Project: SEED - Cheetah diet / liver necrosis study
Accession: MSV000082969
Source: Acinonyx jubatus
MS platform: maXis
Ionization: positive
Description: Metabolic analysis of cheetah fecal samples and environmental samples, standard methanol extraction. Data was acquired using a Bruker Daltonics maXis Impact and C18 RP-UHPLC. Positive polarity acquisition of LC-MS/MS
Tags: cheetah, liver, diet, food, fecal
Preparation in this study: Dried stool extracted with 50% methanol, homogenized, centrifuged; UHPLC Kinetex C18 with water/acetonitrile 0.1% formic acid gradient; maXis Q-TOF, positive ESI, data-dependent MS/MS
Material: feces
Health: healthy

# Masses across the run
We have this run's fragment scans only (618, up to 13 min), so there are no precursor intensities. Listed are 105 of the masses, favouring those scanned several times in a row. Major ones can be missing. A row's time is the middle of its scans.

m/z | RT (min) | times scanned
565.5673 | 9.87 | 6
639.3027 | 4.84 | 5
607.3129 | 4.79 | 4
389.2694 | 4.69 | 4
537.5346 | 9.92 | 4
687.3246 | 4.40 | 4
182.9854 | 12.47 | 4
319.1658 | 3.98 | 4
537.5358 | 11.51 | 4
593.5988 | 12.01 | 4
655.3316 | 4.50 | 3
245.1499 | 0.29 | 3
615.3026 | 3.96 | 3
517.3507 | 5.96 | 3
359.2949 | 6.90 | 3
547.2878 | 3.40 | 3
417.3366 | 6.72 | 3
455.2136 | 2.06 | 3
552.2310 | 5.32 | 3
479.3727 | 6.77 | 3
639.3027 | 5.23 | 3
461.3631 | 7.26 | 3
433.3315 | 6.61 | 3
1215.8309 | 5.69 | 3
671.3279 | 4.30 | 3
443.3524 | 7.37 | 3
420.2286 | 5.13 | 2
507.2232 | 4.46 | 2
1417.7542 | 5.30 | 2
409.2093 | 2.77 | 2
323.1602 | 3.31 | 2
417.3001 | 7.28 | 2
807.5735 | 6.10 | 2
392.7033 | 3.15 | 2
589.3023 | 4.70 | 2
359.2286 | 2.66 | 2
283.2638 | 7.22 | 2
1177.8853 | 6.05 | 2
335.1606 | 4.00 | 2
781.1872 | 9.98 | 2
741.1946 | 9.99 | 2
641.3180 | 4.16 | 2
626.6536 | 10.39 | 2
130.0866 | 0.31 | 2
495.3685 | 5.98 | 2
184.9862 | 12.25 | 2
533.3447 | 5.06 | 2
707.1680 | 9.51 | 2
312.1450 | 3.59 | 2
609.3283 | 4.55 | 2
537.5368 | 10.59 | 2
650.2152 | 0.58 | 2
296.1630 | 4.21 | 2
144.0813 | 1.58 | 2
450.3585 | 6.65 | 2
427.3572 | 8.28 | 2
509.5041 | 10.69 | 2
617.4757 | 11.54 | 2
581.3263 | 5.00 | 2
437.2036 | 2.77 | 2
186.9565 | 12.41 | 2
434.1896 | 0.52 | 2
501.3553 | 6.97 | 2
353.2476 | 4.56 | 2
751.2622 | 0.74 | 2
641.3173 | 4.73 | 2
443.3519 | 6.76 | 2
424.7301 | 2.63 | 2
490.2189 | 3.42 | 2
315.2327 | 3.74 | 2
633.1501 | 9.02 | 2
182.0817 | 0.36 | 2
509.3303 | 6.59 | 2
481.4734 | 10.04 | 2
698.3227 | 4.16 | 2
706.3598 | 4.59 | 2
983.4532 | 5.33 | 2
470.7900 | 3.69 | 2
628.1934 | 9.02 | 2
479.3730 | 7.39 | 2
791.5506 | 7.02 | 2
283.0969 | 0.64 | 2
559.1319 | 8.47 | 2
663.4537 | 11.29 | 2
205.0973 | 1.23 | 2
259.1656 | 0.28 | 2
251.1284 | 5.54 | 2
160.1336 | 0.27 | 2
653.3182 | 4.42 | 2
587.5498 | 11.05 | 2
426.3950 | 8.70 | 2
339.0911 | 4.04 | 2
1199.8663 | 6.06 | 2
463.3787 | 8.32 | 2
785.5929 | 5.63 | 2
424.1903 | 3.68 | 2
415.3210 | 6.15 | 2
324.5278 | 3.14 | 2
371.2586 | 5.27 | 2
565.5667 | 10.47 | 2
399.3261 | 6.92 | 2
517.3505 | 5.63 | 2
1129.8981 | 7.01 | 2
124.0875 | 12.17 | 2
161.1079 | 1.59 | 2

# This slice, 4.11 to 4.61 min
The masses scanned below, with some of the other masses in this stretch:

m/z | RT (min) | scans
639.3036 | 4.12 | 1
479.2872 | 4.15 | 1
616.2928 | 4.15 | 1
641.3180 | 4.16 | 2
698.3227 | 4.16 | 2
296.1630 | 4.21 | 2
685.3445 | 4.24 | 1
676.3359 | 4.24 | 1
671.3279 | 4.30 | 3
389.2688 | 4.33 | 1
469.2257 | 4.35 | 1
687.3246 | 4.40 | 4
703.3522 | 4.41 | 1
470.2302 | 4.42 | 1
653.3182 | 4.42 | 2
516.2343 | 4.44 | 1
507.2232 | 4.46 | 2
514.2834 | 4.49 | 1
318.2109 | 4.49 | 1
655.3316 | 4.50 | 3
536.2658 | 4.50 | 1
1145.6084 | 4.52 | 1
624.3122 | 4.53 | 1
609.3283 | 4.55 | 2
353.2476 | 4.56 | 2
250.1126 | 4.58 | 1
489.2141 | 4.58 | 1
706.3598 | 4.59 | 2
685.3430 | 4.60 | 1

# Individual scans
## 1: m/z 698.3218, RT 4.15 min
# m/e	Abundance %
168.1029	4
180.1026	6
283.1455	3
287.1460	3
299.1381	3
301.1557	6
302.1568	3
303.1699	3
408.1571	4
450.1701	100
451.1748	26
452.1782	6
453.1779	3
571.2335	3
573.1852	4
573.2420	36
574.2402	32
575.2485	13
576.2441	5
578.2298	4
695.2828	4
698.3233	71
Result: Tentative composition C32H53NNaO12S+. This scan alone may not settle the call.
Peak assignments:
- 698.3233: C32H53NNaO12S+ precursor
- 450.1701: C21H31NaO7S+•
- 180.1026: C10H14NO2+

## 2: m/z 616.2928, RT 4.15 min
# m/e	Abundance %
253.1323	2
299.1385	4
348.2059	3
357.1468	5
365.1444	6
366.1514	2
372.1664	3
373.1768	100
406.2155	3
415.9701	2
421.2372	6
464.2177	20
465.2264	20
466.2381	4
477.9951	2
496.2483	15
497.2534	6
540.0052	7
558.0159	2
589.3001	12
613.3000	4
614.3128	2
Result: Ranked ion formulas (unconfirmed): C33H46NO8S+, score 0.08. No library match.

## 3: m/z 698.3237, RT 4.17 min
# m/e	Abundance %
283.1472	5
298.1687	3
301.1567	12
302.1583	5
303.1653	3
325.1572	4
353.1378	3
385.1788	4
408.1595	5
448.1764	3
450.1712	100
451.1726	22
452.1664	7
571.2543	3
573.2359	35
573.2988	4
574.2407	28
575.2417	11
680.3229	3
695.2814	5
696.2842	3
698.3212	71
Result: Tentative composition C35H48N5O8S+. This scan alone may not settle the call.
Peak assignments:
- 698.3212: C35H48N5O8S+ precursor
- 574.2407: C32H36N3O5S+
- 452.1664: C24H26N3O4S+
- 450.1712: C21H28N3O6S+
- 408.1595: C19H26N3O5S+
- 301.1567: C17H21N2O3+

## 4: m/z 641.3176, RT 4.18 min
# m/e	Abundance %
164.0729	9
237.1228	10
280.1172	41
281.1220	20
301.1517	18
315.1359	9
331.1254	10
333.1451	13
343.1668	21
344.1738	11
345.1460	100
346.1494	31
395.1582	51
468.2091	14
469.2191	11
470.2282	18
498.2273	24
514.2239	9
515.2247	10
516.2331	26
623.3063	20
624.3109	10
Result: Best formula C32H39F3N8O3 as [M+H]+; not identified further.
Peak assignments:
- 623.3063: C32H38F3N8O2+ loss of H2O
- 516.2331: C25H29F3N7O2+
- 515.2247: C30H29F2N4O2+
- 514.2239: C30H27F3N5+
- 344.1738: C17H22N5O3+
- 333.1451: C23H19F2+
- 164.0729: C6H11FNO3+

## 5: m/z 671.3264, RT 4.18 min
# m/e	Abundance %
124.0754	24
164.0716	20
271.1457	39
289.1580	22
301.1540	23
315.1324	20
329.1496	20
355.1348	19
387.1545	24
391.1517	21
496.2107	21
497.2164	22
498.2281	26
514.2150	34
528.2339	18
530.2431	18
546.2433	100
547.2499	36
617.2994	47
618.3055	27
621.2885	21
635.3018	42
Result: Formula C36H40F2N8O3 ([M+H]+), rings plus double bonds: 20. No structure assigned.
Peak assignments:
- 635.3018: C36H38FN7O3+•
- 621.2885: C35H36FN7O3+•
- 617.2994: C36H35F2N8+ loss of 3 H2O
- 546.2433: C29H30F2N7O2+
- 514.2150: C28H27FN6O3+•
- 498.2281: C27H28N7O3+
- 124.0754: C7H10NO+

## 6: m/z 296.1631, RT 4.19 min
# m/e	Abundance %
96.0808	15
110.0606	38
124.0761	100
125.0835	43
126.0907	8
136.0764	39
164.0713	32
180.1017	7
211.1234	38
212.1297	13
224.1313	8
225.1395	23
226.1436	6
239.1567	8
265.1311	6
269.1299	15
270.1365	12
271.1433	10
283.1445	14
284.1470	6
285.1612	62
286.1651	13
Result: By mass alone: 136.0764 C8H10NO+, 124.0761 C7H10NO+, 110.0606 C6H8NO+, 96.0808 C6H10N+. Commonly read as 136.0764 (tyrosine immonium), though other structures fit. Formula: undetermined. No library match.

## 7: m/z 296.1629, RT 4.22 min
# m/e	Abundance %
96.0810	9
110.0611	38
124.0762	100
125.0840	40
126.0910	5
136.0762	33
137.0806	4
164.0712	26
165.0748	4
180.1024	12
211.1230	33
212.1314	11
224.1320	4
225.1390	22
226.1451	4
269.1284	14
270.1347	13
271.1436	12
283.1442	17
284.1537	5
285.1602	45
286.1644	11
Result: By mass alone: 136.0762 C8H10NO+, 124.0762 C7H10NO+, 110.0611 C6H8NO+, 96.0810 C6H10N+. Commonly read as 136.0762 (tyrosine immonium), though other structures fit. Formula: undetermined. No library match.

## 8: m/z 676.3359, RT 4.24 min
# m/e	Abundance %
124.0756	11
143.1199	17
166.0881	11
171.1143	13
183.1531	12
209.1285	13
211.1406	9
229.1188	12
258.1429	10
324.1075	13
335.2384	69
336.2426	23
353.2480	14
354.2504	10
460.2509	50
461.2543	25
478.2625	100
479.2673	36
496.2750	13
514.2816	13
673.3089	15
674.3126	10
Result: Likely formula C32H53NO12S ([M+H]+, ion C32H54NO12S+). Likely class: Steroids and steroid derivatives.
Peak assignments:
- 514.2816: C29H40NO7+
- 496.2750: C26H42NO6S+
- 461.2543: C26H37O7+
- 460.2509: C23H40O7S+•
- 354.2504: C16H36NO7+
- 353.2480: C24H33O2+
- 335.2384: C24H31O+
- 124.0756: C7H10NO+

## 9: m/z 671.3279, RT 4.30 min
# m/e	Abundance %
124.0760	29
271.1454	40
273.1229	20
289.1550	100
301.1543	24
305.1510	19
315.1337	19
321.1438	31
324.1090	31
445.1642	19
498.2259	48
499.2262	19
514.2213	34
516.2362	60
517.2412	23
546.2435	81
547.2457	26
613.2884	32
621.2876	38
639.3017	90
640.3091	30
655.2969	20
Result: Neutral losses: CH4O to 639.3017. By mass alone: 124.0760 C7H10NO+. Formula: undetermined. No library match.

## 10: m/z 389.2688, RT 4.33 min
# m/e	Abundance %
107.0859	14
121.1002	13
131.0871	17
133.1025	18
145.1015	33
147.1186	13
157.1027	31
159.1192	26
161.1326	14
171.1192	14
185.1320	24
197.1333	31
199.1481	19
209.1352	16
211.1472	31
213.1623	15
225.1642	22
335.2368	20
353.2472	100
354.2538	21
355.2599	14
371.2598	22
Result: The ion is C24H37O4+. Likely class: Steroids and steroid derivatives. This scan alone may not settle the call.
Peak assignments:
- 371.2598: C24H35O3+ loss of H2O
- 353.2472: C24H33O2+ loss of 2 H2O
- 335.2368: C24H31O+ loss of 3 H2O
- 225.1642: C17H21+
- 199.1481: C15H19+
- 197.1333: C15H17+
- 161.1326: C12H17+
- 157.1027: C12H13+
- 145.1015: C11H13+
- 133.1025: C10H13+
- 107.0859: C8H11+
Chance of each structure:
- 3-Dehydrocholic acid, CC(CCC(=O)O)C1CCC2C3C(O)CC4CC(=O)CCC4(C)C3CC(O)C12C as [M+H-H2O]+ 13%
- 3,12-Diketocholanic acid, CC(CCC(=O)O)C1CCC2C3CCC4CC(=O)CCC4(C)C3CC(=O)C12C as [M+H]+ 6%
- CC(CCC(=O)O)C1CCC2C3C(O)CC4(O)CC(O)CCC4(C)C3CC(O)C12C as [M+H-2H2O]+ 4%
- CC(CCC(=O)O)C1CCC2C3C(O)C(O)C4CC(O)CCC4(C)C3CC(O)C12C as [M+H-2H2O]+ 4%
- 1beta-Hydroxycholic acid, CC(CCC(=O)O)C1CCC2C3C(O)CC4CC(O)CC(O)C4(C)C3CC(O)C12C as [M+H-2H2O]+ 3%
- something else 70%

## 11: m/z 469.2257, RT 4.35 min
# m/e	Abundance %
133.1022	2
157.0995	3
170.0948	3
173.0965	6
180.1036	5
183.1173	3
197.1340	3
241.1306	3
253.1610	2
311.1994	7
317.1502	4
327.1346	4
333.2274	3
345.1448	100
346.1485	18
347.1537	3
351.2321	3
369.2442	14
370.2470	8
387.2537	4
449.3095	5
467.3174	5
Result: Tentative composition C24H37O7S+. This scan alone may not settle the call. Some main peaks are unassigned, so the spectrum may be mixed.

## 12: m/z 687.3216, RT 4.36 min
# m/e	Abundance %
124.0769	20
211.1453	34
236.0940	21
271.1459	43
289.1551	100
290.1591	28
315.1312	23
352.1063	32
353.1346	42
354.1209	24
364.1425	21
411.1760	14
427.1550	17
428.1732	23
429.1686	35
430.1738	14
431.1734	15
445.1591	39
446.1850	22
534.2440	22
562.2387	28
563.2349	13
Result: Level 4: C36H40F2N8O4 | [M+H]+.
Peak assignments:
- 562.2387: C29H30F2N7O3+
- 446.1850: C24H24N5O4+
- 427.1550: C20H20FN6O4+
- 354.1209: C17H16N5O4+
- 352.1063: C17H14N5O4+

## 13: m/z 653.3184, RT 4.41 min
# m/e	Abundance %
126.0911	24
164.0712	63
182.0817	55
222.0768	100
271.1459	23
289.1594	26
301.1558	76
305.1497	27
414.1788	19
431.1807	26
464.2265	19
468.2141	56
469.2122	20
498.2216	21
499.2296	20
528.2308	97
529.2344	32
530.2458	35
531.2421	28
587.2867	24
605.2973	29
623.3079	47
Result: Neutral losses: CH2O to 623.3079. Formula: undetermined. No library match.

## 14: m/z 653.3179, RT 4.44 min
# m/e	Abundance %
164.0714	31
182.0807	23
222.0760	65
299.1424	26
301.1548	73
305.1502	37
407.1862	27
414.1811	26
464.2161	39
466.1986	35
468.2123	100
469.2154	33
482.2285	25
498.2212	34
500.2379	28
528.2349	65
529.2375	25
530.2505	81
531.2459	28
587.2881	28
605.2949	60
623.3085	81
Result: Neutral losses: CH2O to 623.3085. Formula: undetermined. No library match.

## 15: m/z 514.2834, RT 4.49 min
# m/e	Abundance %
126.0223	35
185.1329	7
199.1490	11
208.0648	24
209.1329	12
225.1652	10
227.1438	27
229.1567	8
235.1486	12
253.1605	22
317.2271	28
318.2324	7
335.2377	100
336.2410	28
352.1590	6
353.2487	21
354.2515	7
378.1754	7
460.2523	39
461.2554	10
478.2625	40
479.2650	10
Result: Tentatively 7-oxo-taurodeoxycholate, CC(CCC(=O)NCCS(=O)(=O)O)C1CCC2C3C(=O)CC4CC(O)CCC4(C)C3CC(O)C12C (C26H43NO7S, [M+H]+). Likely class: Steroids and steroid derivatives.
Peak assignments:
- 478.2625: C26H40NO5S+ loss of 2 H2O
- 460.2523: C26H38NO4S+ loss of 3 H2O
- 353.2487: C24H33O2+
- 352.1590: C18H26NO4S+
- 335.2377: C24H31O+
- 317.2271: C24H29+
- 253.1605: C18H21O+
- 235.1486: C18H19+
- 227.1438: C16H19O+
- 225.1652: C17H21+
- 209.1329: C16H17+
- 208.0648: C7H14NO4S+
- 199.1490: C15H19+
- 185.1329: C14H17+
- 126.0223: C2H8NO3S+
Chance of each structure for C26H43NO7S [M+H]+:
- 7-oxo-taurodeoxycholate, CC(CCC(=O)NCCS(=O)(=O)O)C1CCC2C3C(=O)CC4CC(O)CCC4(C)C3CC(O)C12C 52%
- something else 48%

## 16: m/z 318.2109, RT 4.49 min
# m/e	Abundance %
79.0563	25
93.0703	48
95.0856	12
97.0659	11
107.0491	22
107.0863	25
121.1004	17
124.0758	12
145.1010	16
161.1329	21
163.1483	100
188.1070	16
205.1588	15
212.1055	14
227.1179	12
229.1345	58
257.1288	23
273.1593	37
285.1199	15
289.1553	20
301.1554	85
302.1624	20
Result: By mass alone: 107.0863 C8H11+, 95.0856 C7H11+, 93.0703 C7H9+. Formula: undetermined. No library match.

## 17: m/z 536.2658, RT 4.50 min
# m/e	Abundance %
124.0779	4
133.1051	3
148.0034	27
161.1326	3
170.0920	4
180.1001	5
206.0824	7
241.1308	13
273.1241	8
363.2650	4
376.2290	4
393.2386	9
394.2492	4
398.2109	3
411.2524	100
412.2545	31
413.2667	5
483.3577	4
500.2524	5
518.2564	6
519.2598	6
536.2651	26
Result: Appears at about the same time as scan 15, and together they fit one molecule, C26H43NO7S, as [M+H]+ there and [M+Na]+ here. The ion is then C26H43NNaO7S+.
Peak assignments:
- 536.2651: C26H43NNaO7S+ precursor
- 518.2564: C26H41NNaO6S+ loss of H2O
- 413.2667: C24H38NaO4+
- 411.2524: C24H36NaO4+
- 241.1308: C12H19NO4+•
- 206.0824: C11H12NO3+
- 180.1001: C8H15NNaO2+

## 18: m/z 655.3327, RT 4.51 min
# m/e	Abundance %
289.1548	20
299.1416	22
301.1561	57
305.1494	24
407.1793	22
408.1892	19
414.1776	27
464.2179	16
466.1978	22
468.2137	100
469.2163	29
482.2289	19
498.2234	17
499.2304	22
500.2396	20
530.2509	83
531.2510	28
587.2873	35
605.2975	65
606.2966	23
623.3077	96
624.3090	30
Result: Neutral losses: CH4O to 623.3077. Formula: undetermined. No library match.

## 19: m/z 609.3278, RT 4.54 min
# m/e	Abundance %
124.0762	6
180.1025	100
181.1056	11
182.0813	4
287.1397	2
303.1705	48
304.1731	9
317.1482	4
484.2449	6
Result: Likely formula C33H44N4O7 ([M+H]+, ion C33H45N4O7+). Likely class: Tetrapyrroles and derivatives.
Peak assignments:
- 484.2449: C26H34N3O6+
- 303.1705: C17H23N2O3+
- 180.1025: C10H14NO2+
- 124.0762: C7H10NO+

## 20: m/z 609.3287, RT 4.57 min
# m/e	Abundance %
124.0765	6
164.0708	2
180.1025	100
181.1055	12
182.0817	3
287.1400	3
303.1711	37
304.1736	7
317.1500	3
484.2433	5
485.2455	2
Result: Likely formula C33H44N4O7 ([M+H]+, ion C33H45N4O7+). Likely class: Tetrapyrroles and derivatives.
Peak assignments:
- 303.1711: C17H23N2O3+
- 180.1025: C10H14NO2+
- 124.0765: C7H10NO+

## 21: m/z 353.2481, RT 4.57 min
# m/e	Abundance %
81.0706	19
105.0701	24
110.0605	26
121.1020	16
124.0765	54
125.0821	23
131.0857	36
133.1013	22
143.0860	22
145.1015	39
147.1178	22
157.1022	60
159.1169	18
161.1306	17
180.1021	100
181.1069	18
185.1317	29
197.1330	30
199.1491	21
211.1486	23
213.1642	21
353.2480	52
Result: Likely formula C24H36O4 ([M+H-2H2O]+, ion C24H33O2+). Likely class: Steroids and steroid derivatives. This scan alone may not settle the call.
Peak assignments:
- 353.2480: C24H33O2+ precursor
- 213.1642: C16H21+
- 211.1486: C16H19+
- 199.1491: C15H19+
- 197.1330: C15H17+
- 159.1169: C12H15+
- 157.1022: C12H13+
- 147.1178: C11H15+
- 145.1015: C11H13+
- 143.0860: C11H11+
- 133.1013: C10H13+
- 131.0857: C10H11+
- 121.1020: C9H13+
- 105.0701: C8H9+
- 81.0706: C6H9+

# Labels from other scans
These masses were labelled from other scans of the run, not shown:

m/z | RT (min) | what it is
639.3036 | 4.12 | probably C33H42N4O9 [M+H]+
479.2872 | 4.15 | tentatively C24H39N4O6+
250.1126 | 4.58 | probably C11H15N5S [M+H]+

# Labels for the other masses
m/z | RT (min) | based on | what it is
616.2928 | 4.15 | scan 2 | unknown
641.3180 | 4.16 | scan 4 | probably C32H39F3N8O3 [M+H]+
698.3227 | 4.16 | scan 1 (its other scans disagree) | tentatively C32H53NNaO12S+
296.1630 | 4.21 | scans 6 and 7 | unknown
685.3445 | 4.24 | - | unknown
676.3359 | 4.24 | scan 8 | probably C32H53NO12S [M+H]+
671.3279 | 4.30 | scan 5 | probably C36H40F2N8O3 [M+H]+
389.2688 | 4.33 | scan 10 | probably C24H37O4+
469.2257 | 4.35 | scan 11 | tentatively C24H37O7S+ (the spectrum may be mixed)
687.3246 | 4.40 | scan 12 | probably C36H40F2N8O4 [M+H]+
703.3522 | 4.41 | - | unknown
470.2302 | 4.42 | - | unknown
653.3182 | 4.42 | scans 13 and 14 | unknown
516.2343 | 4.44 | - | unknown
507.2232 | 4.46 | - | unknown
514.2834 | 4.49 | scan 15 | tentatively 7-oxo-taurodeoxycholate, C26H43NO7S [M+H]+
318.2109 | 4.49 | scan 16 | unknown
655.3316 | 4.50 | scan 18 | unknown
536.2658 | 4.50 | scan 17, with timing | probably [M+Na]+ of the molecule that gives 514.2834 (tentatively 7-oxo-taurodeoxycholate)
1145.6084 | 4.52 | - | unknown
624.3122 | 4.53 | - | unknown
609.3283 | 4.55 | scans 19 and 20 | probably C33H44N4O7 [M+H]+
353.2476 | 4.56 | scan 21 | probably C24H36O4 [M+H-2H2O]+
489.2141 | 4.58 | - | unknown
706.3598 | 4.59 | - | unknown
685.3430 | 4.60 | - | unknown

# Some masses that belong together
- At 4.49 min, 2 masses probably come from one molecule, tentatively 7-oxo-taurodeoxycholate (C26H43NO7S): 514.2834 [M+H]+ and 536.2658 [M+Na]+.